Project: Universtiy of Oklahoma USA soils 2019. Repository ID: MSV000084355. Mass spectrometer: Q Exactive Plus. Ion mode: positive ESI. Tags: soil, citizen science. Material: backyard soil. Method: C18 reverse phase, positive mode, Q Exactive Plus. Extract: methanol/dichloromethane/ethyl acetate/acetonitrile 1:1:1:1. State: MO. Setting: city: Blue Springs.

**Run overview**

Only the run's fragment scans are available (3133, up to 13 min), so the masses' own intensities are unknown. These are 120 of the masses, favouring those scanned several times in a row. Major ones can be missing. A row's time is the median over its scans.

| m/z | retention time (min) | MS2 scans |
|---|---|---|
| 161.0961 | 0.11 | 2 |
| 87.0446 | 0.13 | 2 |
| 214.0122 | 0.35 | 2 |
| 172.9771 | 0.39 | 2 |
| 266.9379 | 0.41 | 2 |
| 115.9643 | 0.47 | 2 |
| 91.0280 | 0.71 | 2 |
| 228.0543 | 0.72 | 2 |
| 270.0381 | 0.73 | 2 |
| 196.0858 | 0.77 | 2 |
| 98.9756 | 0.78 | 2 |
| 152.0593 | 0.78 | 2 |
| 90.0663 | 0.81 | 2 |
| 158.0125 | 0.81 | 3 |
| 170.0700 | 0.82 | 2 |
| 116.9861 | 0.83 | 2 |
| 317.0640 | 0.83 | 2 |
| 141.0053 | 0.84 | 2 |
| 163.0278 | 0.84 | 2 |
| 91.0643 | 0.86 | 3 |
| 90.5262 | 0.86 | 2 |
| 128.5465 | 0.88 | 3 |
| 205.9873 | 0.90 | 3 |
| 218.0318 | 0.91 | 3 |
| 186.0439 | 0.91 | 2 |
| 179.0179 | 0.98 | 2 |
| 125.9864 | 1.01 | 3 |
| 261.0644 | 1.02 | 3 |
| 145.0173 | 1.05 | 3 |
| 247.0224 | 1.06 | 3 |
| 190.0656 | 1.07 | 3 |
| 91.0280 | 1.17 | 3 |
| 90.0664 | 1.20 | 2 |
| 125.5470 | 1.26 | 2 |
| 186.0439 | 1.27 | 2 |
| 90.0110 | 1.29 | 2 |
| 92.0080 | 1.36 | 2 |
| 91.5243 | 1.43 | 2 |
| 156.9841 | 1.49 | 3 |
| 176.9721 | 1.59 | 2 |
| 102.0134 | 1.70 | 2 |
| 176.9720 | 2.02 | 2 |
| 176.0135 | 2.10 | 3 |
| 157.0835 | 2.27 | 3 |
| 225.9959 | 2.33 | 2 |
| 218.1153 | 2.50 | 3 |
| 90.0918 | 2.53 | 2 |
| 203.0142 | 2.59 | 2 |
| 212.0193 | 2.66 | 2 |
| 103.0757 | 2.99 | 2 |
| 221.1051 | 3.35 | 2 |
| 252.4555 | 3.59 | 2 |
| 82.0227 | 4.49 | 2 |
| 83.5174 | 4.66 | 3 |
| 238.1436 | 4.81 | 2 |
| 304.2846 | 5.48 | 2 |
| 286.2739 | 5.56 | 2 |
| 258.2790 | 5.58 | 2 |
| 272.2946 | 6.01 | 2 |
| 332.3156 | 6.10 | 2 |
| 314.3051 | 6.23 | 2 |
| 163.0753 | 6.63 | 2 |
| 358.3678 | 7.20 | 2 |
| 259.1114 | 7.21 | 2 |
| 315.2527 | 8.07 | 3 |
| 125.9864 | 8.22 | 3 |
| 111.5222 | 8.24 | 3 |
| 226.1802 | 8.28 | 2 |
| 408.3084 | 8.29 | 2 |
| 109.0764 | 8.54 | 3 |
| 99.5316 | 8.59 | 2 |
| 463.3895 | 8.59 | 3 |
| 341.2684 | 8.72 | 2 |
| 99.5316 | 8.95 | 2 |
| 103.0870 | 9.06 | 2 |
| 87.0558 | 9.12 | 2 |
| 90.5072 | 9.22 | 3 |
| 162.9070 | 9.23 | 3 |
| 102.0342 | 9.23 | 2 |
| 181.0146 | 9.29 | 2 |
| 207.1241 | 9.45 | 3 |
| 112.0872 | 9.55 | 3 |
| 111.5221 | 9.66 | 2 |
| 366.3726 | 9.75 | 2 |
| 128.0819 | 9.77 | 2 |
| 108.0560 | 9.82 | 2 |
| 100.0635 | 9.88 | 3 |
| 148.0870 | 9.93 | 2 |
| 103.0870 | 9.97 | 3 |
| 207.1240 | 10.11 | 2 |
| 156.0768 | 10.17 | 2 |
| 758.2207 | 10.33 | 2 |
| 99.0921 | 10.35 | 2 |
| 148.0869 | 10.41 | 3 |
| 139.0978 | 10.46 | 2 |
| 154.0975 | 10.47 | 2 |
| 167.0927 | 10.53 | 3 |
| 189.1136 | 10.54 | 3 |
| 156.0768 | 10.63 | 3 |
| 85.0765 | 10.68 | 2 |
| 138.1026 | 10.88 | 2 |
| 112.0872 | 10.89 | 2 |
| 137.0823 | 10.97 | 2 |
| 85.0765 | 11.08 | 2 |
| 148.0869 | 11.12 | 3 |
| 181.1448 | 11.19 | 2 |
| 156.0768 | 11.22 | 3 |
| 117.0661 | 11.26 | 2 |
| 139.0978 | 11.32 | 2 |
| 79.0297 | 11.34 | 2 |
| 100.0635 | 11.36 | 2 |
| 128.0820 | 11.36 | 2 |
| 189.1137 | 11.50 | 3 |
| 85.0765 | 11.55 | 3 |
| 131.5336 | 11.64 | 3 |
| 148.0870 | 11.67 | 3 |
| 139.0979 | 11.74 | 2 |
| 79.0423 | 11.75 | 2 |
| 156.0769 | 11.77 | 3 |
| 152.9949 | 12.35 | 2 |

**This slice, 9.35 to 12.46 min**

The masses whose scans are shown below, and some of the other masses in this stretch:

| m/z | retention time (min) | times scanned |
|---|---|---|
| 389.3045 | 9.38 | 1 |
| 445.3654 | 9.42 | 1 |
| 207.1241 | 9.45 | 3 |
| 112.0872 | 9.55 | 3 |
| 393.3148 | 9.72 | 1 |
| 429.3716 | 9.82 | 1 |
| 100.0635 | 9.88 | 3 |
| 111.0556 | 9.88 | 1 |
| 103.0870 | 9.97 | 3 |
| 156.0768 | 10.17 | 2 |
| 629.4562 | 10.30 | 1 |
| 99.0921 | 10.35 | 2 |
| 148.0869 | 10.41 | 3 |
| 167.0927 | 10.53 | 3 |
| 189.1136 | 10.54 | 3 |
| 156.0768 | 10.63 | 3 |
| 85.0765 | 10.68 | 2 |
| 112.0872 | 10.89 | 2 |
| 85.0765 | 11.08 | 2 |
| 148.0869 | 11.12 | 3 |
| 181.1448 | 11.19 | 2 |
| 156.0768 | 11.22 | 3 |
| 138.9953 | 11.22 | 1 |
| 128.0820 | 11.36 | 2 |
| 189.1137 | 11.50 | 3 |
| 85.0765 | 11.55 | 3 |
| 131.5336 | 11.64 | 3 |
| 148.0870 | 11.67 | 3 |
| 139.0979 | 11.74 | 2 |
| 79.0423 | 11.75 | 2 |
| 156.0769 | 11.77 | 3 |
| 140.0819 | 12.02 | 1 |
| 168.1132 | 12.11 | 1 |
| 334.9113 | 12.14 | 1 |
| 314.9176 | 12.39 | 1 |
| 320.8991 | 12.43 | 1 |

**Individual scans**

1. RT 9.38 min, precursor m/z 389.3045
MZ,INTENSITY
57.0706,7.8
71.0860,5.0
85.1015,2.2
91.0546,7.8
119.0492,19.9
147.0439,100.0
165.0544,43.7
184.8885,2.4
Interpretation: Tentative composition C25H41O3+. Class: Cinnamic acids and derivatives.
Peaks: 57.0706 C4H9+ | 71.0860 C5H11+ | 91.0546 C7H7+ | 119.0492 C8H7O+ | 147.0439 C9H7O2+ | 165.0544 C9H9O3+

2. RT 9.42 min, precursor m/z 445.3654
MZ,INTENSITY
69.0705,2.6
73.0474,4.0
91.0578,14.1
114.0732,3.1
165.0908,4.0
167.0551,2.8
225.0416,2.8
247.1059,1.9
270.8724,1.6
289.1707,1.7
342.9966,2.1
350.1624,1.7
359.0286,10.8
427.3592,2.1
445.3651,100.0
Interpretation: Reads as siloxane background ion. A better scan would help confirm this.

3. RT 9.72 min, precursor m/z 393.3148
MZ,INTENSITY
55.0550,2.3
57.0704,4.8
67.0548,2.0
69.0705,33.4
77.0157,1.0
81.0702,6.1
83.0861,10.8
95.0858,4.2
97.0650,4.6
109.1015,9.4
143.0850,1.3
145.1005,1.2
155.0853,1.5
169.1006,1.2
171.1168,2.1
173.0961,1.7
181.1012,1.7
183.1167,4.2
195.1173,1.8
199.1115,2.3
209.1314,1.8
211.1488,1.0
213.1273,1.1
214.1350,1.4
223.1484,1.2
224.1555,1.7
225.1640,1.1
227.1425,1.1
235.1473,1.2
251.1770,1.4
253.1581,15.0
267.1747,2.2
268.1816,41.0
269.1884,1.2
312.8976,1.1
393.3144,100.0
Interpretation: [M+H]+ of C28H40O; best candidate, uncertain: Ergosta-4,6,8(14),22-tetraen-3-one, CC(C)C(C)C=CC(C)C1CCC2=C3C=CC4=CC(=O)CCC4(C)C3CCC21C.
Peaks: 55.0550 C4H7+ | 57.0704 C4H9+ | 67.0548 C5H7+ | 69.0705 C5H9+ | 81.0702 C6H9+ | 83.0861 C6H11+ | 95.0858 C7H11+ | 97.0650 C6H9O+ | 109.1015 C8H13+ | 171.1168 C13H15+ | 173.0961 C12H13O+ | 181.1012 C14H13+ | 183.1167 C14H15+ | 195.1173 C15H15+ | 199.1115 C14H15O+ | 253.1581 C18H21O+ | 267.1747 C19H23O+ | 268.1816 C19H24O+• | 393.3144 precursor
Structure candidates for C28H40O [M+H]+, most likely first: Ergosta-4,6,8(14),22-tetraen-3-one, CC(C)C(C)C=CC(C)C1CCC2=C3C=CC4=CC(=O)CCC4(C)C3CCC21C, p=0.66 | other, p=0.34

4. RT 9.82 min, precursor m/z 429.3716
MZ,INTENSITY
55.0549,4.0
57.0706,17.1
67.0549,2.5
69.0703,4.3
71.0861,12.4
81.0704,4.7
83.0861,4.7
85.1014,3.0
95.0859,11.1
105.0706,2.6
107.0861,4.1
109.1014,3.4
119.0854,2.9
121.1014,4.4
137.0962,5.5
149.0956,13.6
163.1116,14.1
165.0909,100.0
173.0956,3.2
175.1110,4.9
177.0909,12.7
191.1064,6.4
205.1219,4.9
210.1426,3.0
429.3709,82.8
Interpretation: Candidate ion formulas, none certain: C29H49O2+ 0.51. Assuming C29H49O2+: fragment formulas: 205.1219 C13H17O2+, 191.1064 C12H15O2+, 177.0909 C11H13O2+, 165.0909 C10H13O2+, 163.1116 C11H15O+, 149.0956 C10H13O+, 137.0962 C9H13O+, 121.1014 C9H13+, 107.0861 C8H11+, 95.0859 C7H11+, 83.0861 C6H11+, 81.0704 C6H9+, 71.0861 C5H11+, 69.0703 C5H9+, 57.0706 C4H9+, 55.0549 C4H7+. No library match.

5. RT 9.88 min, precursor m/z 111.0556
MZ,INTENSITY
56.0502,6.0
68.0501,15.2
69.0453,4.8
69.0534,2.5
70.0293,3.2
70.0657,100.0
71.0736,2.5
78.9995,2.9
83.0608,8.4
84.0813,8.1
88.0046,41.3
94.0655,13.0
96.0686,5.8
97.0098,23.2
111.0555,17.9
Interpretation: Tentative composition C5H7N2O+. Another ion of the same compound would help confirm this.

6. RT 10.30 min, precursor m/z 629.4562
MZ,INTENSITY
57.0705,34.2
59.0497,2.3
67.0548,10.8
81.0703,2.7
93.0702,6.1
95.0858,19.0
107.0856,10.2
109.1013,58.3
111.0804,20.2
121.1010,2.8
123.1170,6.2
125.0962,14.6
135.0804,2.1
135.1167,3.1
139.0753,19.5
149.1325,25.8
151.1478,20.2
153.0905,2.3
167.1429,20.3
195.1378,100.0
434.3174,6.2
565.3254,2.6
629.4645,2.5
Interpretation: Candidate ion formulas, none certain: C42H61O4+ 0.71. Top candidate: [M+H]+ of C42H60O4. Assuming C42H61O4+: assigned ions: 195.1378 C12H19O2+, 167.1429 C11H19O+, 151.1478 C11H19+, 149.1325 C11H17+, 139.0753 C8H11O2+, 125.0962 C8H13O+, 123.1170 C9H15+, 111.0804 C7H11O+, 109.1013 C8H13+, 107.0856 C8H11+, 95.0858 C7H11+, 93.0702 C7H9+, 67.0548 C5H7+, 57.0705 C4H9+. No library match.

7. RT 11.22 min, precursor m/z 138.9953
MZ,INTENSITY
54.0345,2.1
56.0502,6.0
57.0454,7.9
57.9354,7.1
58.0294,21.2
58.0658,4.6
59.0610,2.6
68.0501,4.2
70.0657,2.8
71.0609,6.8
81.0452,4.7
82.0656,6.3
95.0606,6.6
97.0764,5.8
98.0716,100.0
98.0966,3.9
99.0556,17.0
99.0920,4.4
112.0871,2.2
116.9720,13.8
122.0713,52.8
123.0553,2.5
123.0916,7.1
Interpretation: No confident formula. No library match.

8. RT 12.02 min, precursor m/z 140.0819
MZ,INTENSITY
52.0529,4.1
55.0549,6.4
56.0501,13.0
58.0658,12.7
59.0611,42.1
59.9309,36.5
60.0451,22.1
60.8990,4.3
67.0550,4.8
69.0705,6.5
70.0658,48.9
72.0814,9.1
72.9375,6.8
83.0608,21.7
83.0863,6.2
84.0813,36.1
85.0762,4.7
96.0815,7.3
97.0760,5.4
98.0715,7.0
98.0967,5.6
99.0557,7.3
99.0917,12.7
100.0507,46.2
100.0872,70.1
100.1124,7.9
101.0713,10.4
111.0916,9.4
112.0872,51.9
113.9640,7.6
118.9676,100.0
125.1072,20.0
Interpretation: Tentative composition C6H10N3O+.
Peaks: 55.0549 C4H7+ | 56.0501 C3H6N+ | 58.0658 C3H8N+ | 59.0611 C2H7N2+ | 60.0451 C2H6NO+ | 67.0550 C5H7+ | 69.0705 C5H9+ | 70.0658 C4H8N+ | 72.0814 C4H10N+ | 83.0608 C4H7N2+ | 84.0813 C5H10N+ | 85.0762 C4H9N2+ | 97.0760 C5H9N2+ | 98.0715 C4H8N3+ | 99.0557 C4H7N2O+ | 100.0507 C3H6N3O+ | 101.0713 C4H9N2O+ | 112.0872 C5H10N3+

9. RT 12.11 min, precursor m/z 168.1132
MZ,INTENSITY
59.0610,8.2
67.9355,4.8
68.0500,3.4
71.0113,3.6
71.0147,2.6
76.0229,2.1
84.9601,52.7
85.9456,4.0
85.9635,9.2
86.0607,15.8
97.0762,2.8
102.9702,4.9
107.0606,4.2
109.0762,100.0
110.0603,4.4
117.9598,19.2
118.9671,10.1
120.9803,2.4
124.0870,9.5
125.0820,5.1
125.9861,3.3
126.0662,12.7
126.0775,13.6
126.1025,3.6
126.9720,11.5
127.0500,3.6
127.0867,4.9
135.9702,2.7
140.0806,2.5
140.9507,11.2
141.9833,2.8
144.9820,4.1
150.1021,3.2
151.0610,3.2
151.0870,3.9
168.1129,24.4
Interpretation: Ion formula C8H14N3O+; adduct and structure open. A better scan would help confirm this.
Peaks: 59.0610 C2H7N2+ | 86.0607 C4H8NO+ | 107.0606 C6H7N2+ | 109.0762 C6H9N2+ | 110.0603 C6H8NO+ | 124.0870 C6H10N3+ | 126.0662 C5H8N3O+ | 127.0867 C6H11N2O+ | 168.1129 precursor

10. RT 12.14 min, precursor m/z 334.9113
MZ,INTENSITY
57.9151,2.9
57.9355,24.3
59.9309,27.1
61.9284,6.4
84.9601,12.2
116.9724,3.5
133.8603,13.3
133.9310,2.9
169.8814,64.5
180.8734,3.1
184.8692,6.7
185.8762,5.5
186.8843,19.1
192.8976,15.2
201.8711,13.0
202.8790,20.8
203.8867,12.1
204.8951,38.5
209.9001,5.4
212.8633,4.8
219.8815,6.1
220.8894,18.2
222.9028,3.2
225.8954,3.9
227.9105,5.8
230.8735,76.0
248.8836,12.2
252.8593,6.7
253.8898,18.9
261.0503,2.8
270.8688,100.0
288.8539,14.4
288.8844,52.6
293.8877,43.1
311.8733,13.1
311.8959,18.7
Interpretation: Reads as inorganic or metal-containing ion.

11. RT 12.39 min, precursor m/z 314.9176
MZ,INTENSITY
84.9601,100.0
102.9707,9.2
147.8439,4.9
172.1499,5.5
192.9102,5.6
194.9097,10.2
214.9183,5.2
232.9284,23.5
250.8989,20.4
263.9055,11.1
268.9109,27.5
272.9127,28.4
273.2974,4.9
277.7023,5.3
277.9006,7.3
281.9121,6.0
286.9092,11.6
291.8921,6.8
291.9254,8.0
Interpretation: Reads as inorganic or metal-containing ion.

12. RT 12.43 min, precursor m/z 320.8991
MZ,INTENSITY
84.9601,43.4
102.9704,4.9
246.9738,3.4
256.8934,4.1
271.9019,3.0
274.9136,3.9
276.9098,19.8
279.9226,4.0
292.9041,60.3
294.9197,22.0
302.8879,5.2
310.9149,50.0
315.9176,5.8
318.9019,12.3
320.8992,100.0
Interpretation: Reads as inorganic or metal-containing ion.

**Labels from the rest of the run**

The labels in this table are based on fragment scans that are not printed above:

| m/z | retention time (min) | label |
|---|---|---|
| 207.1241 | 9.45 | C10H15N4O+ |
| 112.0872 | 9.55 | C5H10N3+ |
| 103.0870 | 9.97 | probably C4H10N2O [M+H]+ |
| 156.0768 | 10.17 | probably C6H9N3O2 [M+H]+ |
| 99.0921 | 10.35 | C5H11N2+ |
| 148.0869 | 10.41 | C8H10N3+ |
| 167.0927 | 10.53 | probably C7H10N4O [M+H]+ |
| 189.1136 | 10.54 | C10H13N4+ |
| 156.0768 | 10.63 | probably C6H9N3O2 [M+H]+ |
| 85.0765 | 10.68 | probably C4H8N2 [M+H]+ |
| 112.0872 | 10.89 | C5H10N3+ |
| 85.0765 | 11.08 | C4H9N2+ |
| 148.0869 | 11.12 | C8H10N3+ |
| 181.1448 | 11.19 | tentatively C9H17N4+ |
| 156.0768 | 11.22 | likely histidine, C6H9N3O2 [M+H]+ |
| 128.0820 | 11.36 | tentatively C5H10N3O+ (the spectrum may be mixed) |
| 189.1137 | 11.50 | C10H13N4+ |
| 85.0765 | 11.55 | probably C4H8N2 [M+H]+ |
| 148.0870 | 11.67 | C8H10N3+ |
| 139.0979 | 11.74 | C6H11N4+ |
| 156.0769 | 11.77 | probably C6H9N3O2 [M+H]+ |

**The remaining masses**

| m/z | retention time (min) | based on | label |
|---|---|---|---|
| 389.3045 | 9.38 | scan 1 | tentatively C25H41O3+ |
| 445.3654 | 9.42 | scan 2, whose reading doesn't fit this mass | unknown |
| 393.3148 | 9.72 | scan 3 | tentatively Ergosta-4,6,8(14),22-tetraen-3-one, C28H40O [M+H]+ |
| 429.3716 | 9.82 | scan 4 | unknown |
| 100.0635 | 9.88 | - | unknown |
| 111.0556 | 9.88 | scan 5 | tentatively C5H7N2O+ |
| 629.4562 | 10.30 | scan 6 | unknown |
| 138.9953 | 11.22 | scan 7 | unknown |
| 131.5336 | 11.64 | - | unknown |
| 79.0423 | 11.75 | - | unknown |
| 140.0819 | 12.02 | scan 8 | tentatively C6H10N3O+ |
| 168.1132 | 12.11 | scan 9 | probably C8H14N3O+ |
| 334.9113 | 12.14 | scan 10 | probably an inorganic or metal-containing ion |
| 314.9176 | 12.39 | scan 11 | probably an inorganic or metal-containing ion |
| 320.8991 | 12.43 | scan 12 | probably an inorganic or metal-containing ion |